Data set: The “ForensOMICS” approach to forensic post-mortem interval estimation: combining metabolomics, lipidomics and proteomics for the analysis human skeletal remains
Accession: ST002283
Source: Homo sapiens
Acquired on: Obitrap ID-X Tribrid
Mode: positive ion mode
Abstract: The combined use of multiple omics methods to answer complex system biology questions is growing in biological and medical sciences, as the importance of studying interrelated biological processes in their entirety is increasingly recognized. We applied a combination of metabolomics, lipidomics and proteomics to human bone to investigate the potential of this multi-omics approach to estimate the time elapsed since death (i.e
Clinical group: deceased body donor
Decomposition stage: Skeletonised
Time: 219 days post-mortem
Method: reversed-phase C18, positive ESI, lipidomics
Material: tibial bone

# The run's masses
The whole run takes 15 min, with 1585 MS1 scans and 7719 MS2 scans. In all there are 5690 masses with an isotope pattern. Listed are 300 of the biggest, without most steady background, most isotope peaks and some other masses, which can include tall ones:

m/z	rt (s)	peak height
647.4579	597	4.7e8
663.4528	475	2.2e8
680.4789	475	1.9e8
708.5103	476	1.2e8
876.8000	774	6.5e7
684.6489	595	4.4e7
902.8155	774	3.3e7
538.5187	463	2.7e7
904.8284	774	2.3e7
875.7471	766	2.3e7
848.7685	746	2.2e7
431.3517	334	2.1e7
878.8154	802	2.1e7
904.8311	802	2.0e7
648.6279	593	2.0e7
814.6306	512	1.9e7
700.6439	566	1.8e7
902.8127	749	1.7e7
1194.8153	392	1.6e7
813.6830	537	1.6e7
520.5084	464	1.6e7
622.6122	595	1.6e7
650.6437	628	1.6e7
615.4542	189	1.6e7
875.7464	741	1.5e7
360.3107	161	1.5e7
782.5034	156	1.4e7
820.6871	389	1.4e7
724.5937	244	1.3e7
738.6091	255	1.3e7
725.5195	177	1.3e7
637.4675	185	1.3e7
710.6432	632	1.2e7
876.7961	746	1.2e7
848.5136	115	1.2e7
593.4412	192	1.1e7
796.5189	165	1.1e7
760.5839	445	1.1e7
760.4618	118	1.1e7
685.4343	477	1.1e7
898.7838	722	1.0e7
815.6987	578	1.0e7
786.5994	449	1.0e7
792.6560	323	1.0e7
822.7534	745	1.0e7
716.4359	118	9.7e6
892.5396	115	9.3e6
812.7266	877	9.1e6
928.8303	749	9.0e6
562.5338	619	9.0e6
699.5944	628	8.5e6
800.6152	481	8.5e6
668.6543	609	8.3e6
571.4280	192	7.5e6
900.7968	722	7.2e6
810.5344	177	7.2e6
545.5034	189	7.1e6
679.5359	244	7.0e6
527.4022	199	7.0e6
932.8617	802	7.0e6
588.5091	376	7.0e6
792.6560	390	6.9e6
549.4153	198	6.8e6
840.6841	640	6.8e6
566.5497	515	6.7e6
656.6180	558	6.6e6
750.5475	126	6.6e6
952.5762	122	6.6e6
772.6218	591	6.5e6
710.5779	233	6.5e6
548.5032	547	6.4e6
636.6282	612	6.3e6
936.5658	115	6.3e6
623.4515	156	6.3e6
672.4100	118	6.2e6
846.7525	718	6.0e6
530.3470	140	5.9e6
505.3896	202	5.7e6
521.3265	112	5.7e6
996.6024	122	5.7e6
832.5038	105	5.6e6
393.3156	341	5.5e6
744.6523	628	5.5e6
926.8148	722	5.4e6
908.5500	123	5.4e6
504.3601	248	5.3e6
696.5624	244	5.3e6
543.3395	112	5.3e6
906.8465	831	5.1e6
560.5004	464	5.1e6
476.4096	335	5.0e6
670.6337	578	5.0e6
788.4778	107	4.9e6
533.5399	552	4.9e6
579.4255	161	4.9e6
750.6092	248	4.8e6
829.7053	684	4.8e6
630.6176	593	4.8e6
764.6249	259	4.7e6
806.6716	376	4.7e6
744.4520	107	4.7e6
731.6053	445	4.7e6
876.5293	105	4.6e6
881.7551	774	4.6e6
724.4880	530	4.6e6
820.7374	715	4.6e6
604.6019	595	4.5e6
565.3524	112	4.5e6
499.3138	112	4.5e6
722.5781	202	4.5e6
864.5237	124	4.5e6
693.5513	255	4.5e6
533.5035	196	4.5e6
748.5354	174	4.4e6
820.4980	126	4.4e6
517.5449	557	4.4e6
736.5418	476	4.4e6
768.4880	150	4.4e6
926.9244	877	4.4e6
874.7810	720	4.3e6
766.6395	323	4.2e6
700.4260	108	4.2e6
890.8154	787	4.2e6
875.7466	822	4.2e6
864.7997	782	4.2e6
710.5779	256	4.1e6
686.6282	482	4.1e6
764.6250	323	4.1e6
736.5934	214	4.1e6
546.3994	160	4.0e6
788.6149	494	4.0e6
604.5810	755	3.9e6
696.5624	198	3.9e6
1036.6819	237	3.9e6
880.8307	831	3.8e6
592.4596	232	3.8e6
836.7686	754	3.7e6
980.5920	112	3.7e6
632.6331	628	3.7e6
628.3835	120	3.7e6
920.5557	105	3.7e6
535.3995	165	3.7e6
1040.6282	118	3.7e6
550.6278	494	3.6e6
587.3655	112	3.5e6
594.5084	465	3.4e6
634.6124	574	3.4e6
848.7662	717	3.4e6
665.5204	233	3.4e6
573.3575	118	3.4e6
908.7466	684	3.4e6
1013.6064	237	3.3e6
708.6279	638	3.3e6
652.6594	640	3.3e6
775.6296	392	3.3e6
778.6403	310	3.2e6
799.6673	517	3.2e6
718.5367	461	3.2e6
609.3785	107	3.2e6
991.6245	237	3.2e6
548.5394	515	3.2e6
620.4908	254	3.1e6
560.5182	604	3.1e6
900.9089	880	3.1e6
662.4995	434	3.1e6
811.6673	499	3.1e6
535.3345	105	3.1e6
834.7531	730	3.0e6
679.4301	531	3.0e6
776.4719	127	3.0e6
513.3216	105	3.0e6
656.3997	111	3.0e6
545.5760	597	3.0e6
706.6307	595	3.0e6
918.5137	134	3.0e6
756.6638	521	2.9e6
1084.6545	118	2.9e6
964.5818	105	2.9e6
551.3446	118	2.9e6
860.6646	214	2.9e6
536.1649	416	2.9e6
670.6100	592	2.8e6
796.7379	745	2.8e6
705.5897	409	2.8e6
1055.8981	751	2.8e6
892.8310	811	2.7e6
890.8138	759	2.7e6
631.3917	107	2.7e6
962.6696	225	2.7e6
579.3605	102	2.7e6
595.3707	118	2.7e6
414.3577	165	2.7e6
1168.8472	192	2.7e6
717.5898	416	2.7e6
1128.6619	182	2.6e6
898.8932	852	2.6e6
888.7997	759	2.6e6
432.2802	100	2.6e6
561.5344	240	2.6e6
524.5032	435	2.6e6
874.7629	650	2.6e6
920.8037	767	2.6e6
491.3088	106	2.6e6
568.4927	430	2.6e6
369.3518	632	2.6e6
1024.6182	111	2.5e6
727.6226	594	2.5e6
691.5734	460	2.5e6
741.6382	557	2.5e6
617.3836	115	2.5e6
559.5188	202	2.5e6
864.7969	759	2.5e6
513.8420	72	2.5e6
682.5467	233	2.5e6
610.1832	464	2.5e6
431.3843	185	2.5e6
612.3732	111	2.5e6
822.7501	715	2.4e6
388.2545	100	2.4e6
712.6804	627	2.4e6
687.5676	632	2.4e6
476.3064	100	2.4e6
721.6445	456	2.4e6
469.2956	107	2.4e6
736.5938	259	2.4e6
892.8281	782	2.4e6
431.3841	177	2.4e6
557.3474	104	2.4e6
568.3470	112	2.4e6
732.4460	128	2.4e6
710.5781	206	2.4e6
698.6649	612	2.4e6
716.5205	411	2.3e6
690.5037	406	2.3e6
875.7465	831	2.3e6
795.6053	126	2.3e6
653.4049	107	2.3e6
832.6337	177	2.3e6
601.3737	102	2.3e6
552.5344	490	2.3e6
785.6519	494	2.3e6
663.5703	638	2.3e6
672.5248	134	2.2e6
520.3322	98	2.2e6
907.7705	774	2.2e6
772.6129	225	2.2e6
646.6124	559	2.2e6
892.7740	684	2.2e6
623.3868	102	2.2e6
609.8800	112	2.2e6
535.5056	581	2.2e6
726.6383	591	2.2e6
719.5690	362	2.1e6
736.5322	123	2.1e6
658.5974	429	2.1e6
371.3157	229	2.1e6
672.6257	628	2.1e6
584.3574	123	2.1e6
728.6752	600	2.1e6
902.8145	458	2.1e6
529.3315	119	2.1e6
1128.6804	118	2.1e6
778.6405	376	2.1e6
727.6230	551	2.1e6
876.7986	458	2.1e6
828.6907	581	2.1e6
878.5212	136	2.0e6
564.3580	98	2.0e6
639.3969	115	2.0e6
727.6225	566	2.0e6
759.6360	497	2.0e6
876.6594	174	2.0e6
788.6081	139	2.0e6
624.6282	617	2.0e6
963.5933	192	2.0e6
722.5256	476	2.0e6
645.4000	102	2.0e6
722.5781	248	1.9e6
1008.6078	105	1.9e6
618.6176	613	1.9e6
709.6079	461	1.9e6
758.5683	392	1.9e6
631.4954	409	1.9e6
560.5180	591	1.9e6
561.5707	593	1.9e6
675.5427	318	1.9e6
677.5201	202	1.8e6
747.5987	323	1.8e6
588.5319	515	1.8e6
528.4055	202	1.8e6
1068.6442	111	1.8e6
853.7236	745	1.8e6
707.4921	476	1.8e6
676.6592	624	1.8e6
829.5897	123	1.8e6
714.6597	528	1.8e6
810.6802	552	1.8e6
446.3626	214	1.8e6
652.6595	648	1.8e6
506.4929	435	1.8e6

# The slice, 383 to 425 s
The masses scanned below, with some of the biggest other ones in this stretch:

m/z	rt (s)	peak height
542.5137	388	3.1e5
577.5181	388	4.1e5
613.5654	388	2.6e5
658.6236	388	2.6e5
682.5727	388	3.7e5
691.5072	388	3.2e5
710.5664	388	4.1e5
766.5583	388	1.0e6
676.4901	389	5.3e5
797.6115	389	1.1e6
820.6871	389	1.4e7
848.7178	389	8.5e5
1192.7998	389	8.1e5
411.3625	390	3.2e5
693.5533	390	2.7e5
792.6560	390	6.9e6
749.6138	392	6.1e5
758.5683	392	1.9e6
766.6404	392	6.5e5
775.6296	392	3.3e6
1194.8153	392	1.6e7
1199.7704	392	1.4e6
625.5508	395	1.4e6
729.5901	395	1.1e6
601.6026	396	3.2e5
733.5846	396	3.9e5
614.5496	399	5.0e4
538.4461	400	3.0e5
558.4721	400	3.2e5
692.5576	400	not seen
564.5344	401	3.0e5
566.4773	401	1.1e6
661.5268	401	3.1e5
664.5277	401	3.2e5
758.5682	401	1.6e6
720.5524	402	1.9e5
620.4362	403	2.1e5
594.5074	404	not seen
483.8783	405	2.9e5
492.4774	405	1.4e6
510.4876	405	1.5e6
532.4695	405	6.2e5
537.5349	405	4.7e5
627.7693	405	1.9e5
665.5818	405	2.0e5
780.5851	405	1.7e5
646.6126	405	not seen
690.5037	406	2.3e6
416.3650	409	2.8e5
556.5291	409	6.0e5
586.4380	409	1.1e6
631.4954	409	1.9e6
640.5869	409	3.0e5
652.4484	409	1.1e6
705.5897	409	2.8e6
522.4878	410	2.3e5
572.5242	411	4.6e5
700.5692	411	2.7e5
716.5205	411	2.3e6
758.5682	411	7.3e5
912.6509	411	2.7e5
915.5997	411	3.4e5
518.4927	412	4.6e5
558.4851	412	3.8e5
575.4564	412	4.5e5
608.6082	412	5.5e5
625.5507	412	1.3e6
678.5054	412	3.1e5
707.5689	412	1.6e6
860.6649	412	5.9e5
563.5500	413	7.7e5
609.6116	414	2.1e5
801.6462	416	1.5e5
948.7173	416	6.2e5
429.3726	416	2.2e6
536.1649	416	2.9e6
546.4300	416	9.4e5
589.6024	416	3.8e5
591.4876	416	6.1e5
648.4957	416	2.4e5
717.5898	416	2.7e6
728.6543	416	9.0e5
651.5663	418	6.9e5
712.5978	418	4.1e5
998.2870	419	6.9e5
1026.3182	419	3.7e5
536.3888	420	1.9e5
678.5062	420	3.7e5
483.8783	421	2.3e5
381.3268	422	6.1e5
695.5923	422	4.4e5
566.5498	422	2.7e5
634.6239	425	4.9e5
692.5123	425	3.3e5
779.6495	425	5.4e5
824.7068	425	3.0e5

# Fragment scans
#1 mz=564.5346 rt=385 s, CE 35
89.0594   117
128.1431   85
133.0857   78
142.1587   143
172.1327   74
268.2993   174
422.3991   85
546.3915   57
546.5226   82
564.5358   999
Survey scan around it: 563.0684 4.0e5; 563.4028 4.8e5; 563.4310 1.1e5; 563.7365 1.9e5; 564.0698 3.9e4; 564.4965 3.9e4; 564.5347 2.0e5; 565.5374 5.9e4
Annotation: Precursor loses H2O to 546.5226. Best ion formula, uncertain: C36H70NO3+. (p = 0.57)

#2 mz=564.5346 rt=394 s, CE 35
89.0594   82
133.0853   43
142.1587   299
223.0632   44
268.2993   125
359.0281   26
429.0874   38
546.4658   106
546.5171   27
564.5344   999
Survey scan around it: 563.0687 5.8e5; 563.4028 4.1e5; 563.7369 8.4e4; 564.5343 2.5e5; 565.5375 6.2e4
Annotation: Fragments: 268.2993 C18H38N+, 142.1587 C9H20N+. Best ion formula, uncertain: C36H70NO3+. (p = 0.70).
Candidates for C36H69NO3 [M+H]+, with the chance of each:
- CCCCCCCCC=CCCCCCCCCNC(=O)CCCCCCCCCCCCCCCCC(=O)O (in silico) (0.14)
- [6-[[(Z)-octadec-9-enyl]amino]-6-oxohexyl] dodecanoate, CCCCCCCCC=CCCCCCCCCNC(=O)CCCCCOC(=O)CCCCCCCCCCC (0.03)
- something else (0.83)

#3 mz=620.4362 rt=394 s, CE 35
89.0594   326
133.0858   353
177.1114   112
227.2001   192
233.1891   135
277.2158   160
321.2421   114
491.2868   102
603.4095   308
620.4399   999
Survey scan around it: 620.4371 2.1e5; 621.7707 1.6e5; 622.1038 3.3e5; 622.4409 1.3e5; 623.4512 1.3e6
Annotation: Precursor loses NH3 to 603.4095. By mass alone: 89.0594 C4H9O2+. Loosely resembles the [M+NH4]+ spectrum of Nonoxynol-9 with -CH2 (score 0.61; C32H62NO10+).

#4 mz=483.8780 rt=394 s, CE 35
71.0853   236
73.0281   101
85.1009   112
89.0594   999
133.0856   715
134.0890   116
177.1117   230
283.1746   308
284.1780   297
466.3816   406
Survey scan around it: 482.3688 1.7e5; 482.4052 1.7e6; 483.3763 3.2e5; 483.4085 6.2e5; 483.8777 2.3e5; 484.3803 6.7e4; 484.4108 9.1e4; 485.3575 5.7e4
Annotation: By mass alone: 89.0594 C4H9O2+, 85.1009 C6H13+, 73.0281 C3H5O2+, 71.0853 C5H11+. The spectrum may be mixed.

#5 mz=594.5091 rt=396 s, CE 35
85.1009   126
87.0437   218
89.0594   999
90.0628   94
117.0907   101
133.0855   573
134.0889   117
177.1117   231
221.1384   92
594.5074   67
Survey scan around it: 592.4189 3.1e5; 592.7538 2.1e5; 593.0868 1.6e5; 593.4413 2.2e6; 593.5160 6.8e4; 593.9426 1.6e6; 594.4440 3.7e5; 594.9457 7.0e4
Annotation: C36H68NO5+; most likely C36H64O5 as [M+NH4]+. No structure assigned. This scan alone may not settle the call. (p = 0.73)

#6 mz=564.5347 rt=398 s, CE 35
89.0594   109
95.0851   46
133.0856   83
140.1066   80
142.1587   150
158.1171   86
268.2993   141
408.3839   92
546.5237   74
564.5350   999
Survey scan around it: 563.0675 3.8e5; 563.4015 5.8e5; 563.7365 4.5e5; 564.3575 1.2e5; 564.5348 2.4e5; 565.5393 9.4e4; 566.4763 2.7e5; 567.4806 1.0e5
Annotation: Precursor loses H2O to 546.5237. Ion formula C36H70NO3+; adduct and structure open. This scan alone may not settle the call. (p = 0.92)

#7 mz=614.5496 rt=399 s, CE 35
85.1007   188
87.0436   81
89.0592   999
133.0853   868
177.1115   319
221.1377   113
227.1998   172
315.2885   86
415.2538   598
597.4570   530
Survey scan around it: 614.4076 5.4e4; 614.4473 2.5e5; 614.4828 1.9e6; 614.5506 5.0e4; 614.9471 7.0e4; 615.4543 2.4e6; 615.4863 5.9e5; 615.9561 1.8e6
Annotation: By mass alone: 89.0592 C4H9O2+, 87.0436 C4H7O2+, 85.1007 C6H13+. The spectrum may be mixed.

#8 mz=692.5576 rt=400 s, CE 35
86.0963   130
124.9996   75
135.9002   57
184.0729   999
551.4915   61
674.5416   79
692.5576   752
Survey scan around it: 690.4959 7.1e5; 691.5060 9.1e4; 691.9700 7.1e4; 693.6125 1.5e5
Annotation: Peaks explained: 184.0729 C5H15NO4P+, 86.0963 C5H12N+. Level 3: PC O-30:0 | C38H78NO7P | [M+H]+. Sum composition; the individual chains are not resolved.

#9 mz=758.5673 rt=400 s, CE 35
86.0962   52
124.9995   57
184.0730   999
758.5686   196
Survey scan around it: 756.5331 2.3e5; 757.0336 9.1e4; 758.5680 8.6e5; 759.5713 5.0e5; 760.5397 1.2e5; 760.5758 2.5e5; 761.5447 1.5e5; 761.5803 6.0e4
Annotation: [M+H]+ of PC 34:2, C42H80NO8P. (p = 0.99)

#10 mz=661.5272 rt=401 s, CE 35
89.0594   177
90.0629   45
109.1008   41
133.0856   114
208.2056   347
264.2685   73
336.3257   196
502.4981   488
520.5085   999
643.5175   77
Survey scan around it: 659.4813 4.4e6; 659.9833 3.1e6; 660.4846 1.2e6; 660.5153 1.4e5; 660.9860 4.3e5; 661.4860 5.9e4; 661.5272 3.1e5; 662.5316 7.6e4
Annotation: Precursor loses C2H8NO4P to 520.5085. Tentatively the lipid PE-Cer 34:1;O2 (C36H73N2O6P, [M+H]+). (p = 0.55) The spectrum may be mixed.

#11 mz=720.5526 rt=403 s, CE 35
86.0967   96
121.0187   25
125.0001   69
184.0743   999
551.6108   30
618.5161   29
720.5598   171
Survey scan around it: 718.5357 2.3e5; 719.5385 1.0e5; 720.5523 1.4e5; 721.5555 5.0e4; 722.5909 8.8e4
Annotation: Ion formula C39H79NO8P+; adduct and structure open. (p = 1.00)

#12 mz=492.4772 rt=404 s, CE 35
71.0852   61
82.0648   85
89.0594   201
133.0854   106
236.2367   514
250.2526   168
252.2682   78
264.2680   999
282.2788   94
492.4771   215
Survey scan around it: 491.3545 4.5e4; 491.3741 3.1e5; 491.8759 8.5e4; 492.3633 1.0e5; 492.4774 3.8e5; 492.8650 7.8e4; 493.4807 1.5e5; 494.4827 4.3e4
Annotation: Ion formula C32H62NO2+; adduct and structure open. (p = 1.00) Class: Sphingolipids.

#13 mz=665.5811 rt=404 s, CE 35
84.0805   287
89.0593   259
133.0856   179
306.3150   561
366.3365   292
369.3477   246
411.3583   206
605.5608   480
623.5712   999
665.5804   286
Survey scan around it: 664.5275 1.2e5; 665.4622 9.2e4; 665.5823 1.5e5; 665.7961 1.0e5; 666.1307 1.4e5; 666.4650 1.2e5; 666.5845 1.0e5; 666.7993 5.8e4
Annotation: Precursor loses C2H2O to 623.5712, C2H4O2 to 605.5608. By mass alone: 89.0593 C4H9O2+, 84.0805 C5H10N+. The spectrum may be mixed.

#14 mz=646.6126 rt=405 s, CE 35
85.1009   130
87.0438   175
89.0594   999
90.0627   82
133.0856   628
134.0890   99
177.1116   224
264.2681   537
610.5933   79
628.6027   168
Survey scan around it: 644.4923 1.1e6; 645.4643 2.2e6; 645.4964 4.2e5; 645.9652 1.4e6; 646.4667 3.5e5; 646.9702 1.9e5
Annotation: Lipid: Cer 18:1;O2/24:2 (C42H79NO3, [M+H]+).

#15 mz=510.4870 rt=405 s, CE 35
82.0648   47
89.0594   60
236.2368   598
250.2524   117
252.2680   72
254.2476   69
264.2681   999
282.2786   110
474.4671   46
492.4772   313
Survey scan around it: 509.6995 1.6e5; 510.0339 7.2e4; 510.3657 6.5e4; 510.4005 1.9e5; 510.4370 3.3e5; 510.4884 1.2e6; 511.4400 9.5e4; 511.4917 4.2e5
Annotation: Assigned ions: 264.2681 C18H34N+, 236.2368 C16H30N+. Cer 32:1;O2, C32H63NO3, [M+H]+; ceramide by its class-specific fragments. Only the total of carbons and double bonds is known.

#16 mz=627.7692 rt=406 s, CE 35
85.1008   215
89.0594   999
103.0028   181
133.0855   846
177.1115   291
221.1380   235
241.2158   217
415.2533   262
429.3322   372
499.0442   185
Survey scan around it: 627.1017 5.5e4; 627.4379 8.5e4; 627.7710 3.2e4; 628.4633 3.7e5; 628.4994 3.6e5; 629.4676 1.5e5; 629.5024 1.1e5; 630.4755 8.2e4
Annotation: By mass alone: 103.0028 C3H3O4+, 89.0594 C4H9O2+, 85.1008 C6H13+. The spectrum may be mixed.

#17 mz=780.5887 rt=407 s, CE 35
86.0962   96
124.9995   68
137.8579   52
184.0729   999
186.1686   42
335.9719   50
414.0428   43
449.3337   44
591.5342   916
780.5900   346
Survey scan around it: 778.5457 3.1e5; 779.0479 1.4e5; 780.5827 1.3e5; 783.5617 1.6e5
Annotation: Best ion formula, uncertain: C45H83NO7P+. (p = 0.76)

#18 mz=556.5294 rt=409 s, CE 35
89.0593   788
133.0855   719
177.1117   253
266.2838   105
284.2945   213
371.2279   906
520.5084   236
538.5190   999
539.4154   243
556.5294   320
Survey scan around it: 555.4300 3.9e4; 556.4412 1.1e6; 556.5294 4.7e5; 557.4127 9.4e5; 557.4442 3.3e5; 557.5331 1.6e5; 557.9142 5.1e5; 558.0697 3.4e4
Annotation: Peaks explained: 538.5190 C34H68NO3+, 520.5084 C34H66NO2+, 284.2945 C18H38NO+, 266.2838 C18H36N+. C34H70NO4+; most likely C34H69NO4 as [M+H]+. No structure assigned. (p = 0.93)

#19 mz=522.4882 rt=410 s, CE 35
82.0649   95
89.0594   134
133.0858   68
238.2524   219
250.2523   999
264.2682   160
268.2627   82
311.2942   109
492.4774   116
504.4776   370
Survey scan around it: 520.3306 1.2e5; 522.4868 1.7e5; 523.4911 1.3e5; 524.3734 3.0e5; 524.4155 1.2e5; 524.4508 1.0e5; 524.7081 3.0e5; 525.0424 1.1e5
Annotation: Precursor loses H2O to 504.4776, CH2O to 492.4774. Tentatively the lipid Cer 33:2;O2 (C33H63NO3, [M+H]+). (p = 0.56)

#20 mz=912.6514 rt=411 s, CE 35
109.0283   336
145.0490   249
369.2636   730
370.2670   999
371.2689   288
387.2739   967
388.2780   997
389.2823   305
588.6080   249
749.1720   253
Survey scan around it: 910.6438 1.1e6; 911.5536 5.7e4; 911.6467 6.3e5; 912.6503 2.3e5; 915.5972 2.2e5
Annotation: By mass alone: 145.0490 C6H9O4+, 109.0283 C6H5O2+.

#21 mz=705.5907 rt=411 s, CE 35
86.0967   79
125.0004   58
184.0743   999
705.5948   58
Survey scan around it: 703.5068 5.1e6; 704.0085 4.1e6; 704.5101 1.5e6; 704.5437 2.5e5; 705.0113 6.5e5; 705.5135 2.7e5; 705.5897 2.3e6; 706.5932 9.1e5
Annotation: Ion formula C39H82N2O6P+; adduct and structure open. (p = 1.00) Class: Sphingolipids.

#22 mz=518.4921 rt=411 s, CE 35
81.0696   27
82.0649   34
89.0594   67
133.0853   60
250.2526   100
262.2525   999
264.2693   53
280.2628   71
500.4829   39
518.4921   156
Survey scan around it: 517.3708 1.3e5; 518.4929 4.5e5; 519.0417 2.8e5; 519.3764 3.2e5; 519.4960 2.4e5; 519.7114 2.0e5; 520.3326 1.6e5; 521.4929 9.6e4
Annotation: C34H64NO2+; most likely C34H65NO3 as [M+H-H2O]+. No structure assigned. (p = 0.96)

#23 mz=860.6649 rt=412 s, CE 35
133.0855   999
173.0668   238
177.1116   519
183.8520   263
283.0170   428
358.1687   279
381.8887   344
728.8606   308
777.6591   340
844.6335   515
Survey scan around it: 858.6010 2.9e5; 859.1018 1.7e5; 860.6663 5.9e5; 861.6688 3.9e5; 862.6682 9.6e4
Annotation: Best ion formula, uncertain: C44H94NO14+. This scan alone may not settle the call.

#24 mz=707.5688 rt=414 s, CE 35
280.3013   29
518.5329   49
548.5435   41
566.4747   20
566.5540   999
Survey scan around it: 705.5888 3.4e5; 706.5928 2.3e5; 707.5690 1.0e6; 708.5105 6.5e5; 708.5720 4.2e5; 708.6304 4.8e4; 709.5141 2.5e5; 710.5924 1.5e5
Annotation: C38H80N2O7P+; most likely C38H79N2O7P as [M+H]+. No structure assigned. (p = 0.97) Class: Organic phosphoric acids and derivatives.

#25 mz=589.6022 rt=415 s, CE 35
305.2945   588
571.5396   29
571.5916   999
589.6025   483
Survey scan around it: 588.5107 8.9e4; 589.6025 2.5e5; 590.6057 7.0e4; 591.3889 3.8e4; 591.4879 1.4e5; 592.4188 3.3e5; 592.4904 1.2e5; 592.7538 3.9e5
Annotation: Fragment formulas: 571.5916 C39H75N2+, 305.2945 C20H37N2+. Best ion formula, uncertain: C39H77N2O+. (p = 0.54)

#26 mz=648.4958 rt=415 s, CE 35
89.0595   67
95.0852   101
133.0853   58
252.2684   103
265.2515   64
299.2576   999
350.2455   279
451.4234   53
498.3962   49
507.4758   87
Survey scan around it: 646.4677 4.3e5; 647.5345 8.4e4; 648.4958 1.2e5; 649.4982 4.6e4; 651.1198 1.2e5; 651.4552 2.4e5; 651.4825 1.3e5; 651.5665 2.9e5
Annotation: C35H71NO7P+; most likely C35H70NO7P as [M+H]+. No structure assigned. (p = 0.96)

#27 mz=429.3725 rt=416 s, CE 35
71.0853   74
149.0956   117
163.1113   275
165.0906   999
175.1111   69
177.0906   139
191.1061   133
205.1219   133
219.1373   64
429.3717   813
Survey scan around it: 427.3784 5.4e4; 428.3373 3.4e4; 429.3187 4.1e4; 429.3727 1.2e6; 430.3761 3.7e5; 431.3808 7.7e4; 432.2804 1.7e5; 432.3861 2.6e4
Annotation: Ion formula C29H49O2+; adduct and structure open. (p = 0.98) Class: Prenol lipids.

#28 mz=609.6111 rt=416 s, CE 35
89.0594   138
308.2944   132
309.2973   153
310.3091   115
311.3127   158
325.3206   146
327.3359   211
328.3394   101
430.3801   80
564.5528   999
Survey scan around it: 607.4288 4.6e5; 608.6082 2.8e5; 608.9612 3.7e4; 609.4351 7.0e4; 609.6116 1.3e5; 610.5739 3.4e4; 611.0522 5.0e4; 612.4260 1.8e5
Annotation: Precursor loses C2H7N to 564.5528. By mass alone: 89.0594 C4H9O2+.

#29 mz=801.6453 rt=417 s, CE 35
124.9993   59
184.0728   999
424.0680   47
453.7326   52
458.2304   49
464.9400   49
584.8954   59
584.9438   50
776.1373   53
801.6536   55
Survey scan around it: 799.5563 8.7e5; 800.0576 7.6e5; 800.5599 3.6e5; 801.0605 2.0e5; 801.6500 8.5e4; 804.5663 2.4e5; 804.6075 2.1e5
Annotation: Best ion formula, uncertain: C45H90N2O7P+. The spectrum may be mixed.

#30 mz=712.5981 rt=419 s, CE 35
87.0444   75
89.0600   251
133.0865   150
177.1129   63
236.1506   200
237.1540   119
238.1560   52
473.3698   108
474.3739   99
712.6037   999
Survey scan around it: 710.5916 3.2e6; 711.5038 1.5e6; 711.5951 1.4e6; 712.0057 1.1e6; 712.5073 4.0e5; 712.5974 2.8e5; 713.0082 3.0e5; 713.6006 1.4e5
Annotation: By mass alone: 87.0444 C4H7O2+. The spectrum may be mixed.

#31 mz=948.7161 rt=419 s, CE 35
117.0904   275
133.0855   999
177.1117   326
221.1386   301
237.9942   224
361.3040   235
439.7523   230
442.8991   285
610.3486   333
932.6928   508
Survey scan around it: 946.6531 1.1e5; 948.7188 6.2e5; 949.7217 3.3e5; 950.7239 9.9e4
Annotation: By mass alone: 117.0904 C6H13O2+.

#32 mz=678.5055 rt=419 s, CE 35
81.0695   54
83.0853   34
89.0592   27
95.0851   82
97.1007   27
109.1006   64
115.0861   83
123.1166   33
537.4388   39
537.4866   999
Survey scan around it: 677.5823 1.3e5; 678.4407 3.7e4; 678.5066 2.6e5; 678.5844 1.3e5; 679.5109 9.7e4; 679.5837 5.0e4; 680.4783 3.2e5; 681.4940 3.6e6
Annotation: Fragments are those of a phosphatidylethanolamine. Mass fits PE 31:0, C36H72NO8P, as [M+H]+.

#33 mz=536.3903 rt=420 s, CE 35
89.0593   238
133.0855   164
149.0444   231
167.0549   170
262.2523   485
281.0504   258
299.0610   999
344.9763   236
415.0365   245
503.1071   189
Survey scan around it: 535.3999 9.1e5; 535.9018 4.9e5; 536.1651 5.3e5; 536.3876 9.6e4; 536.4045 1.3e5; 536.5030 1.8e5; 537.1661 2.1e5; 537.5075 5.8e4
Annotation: By mass alone: 149.0444 C5H9O5+, 89.0593 C4H9O2+. The spectrum may be mixed.

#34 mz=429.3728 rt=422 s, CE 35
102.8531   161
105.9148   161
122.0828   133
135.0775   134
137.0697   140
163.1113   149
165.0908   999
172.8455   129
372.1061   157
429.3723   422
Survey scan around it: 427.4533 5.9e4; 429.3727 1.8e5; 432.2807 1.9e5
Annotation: Ion formula C29H49O2+; adduct and structure open. This scan alone may not settle the call. (p = 0.94)

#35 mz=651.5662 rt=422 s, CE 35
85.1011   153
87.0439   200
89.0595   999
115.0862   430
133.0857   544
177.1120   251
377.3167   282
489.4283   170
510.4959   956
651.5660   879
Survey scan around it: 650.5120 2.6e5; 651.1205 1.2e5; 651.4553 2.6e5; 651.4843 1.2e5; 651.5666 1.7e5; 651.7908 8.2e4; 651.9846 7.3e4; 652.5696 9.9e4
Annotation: By mass alone: 115.0862 C5H11N2O+, 89.0595 C4H9O2+, 87.0439 C4H7O2+, 85.1011 C6H13+. The spectrum may be mixed.

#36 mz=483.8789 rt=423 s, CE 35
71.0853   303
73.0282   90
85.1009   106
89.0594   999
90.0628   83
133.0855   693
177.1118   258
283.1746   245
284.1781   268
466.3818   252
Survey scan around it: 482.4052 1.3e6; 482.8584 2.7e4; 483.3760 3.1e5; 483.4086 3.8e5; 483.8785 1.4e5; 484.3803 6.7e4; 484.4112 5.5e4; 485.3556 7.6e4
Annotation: By mass alone: 89.0594 C4H9O2+, 85.1009 C6H13+, 73.0282 C3H5O2+, 71.0853 C5H11+. The spectrum may be mixed.

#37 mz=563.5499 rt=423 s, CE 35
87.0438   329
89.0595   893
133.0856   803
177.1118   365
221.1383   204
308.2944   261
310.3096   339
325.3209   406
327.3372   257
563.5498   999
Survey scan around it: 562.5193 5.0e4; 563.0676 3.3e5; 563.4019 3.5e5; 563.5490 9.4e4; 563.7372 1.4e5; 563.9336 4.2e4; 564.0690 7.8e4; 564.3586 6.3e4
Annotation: Best ion formula, uncertain: C36H71N2O2+. Another ion of the same compound would help confirm this. The spectrum may be mixed.

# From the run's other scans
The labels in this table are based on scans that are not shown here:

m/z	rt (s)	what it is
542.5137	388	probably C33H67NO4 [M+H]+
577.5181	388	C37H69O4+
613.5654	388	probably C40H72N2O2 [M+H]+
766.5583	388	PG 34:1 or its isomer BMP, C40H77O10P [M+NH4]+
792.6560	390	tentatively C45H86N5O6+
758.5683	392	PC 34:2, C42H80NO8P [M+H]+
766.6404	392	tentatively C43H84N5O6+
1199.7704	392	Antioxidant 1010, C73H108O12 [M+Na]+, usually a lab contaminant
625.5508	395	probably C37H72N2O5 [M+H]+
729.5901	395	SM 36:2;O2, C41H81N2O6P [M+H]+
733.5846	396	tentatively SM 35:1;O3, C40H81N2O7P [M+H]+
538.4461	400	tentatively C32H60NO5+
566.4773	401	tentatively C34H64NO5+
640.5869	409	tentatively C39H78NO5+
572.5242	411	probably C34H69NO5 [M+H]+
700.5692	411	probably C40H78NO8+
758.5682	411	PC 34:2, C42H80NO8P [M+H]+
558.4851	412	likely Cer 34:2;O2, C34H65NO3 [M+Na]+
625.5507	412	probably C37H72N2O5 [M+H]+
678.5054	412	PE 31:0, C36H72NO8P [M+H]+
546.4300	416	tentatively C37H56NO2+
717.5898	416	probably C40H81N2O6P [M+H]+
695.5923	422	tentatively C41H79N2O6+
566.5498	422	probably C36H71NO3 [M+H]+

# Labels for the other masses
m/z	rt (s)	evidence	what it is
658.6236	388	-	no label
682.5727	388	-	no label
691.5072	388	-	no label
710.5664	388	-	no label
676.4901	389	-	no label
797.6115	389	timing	probably [M+Na]+ of the molecule that gives 792.6560 (tentatively C45H82N4O6)
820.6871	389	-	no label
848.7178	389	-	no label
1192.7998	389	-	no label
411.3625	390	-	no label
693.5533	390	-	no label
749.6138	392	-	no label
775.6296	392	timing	probably [M+H]+ of the molecule that gives 792.6560 (tentatively C45H82N4O6)
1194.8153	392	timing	probably [M+NH4]+ of the molecule that gives 1199.7704 (Antioxidant 1010), usually a lab contaminant
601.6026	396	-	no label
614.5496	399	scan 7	no label
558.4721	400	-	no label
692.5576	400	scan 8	PC O-30:0, C38H78NO7P [M+H]+ (not in the survey scan, so doubtful)
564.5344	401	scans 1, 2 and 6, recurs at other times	tentatively C36H70NO3+ (perhaps background, or a peak's tail)
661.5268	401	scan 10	tentatively PE-Cer 34:1;O2, C36H73N2O6P [M+H]+ (the spectrum may be mixed)
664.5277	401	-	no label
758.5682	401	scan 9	PC 34:2, C42H80NO8P [M+H]+
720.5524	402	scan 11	C39H79NO8P+
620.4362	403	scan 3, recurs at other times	no label (perhaps background, or a peak's tail)
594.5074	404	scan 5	probably C36H64O5 [M+NH4]+ (not in the survey scan, so doubtful)
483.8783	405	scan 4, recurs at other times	no label (perhaps background, or a peak's tail)
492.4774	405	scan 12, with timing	probably [M+H-H2O]+ of the molecule that gives 510.4876 (Cer 32:1;O2)
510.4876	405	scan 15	Cer 32:1;O2, C32H63NO3 [M+H]+
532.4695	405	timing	probably [M+Na]+ of the molecule that gives 510.4876 (Cer 32:1;O2)
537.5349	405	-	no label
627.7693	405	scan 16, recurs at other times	no label (perhaps background, or a peak's tail)
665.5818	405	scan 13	no label
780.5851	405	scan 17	tentatively C45H83NO7P+
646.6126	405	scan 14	Cer 18:1;O2/24:2, C42H79NO3 [M+H]+ (not in the survey scan, so doubtful)
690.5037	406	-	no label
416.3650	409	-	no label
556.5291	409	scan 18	probably C34H69NO4 [M+H]+
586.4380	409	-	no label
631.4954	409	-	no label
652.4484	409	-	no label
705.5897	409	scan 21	C39H82N2O6P+
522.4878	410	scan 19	tentatively Cer 33:2;O2, C33H63NO3 [M+H]+
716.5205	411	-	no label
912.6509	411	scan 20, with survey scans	probably an isotope peak of 910.6445
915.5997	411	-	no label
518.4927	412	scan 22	probably C34H65NO3 [M+H-H2O]+
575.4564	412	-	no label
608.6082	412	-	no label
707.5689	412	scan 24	probably C38H79N2O7P [M+H]+
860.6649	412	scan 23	tentatively C44H94NO14+
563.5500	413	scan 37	tentatively C36H71N2O2+ (the spectrum may be mixed)
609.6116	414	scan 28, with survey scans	probably an isotope peak of 608.6082
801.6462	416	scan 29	tentatively C45H90N2O7P+ (the spectrum may be mixed)
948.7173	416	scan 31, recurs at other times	no label (perhaps background, or a peak's tail)
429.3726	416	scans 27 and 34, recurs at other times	C29H49O2+ (perhaps background, or a peak's tail)
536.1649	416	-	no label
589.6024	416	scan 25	tentatively C39H77N2O+
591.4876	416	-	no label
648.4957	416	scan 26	probably C35H70NO7P [M+H]+
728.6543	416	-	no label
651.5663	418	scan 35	no label
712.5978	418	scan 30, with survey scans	probably an isotope peak of 710.5920
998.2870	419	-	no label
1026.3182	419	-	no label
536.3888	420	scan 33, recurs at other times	no label (perhaps background, or a peak's tail)
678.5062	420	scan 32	PE 31:0, C36H72NO8P [M+H]+
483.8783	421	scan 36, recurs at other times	no label (perhaps background, or a peak's tail)
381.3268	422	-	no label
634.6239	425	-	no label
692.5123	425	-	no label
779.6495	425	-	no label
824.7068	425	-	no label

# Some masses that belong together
- At 390 s, 3 masses probably come from one molecule, C45H82N4O6: 792.6560 [M+NH4]+, 775.6296 [M+H]+ and 797.6115 [M+Na]+.
- At 392 s, 2 masses probably come from one molecule, Antioxidant 1010 (C73H108O12), usually a lab contaminant: 1199.7704 [M+Na]+ and 1194.8153 [M+NH4]+.
- At 405 s, 3 masses probably come from one molecule, Cer 32:1;O2 (C32H63NO3): 510.4876 [M+H]+, 532.4695 [M+Na]+ and 492.4774 [M+H-H2O]+.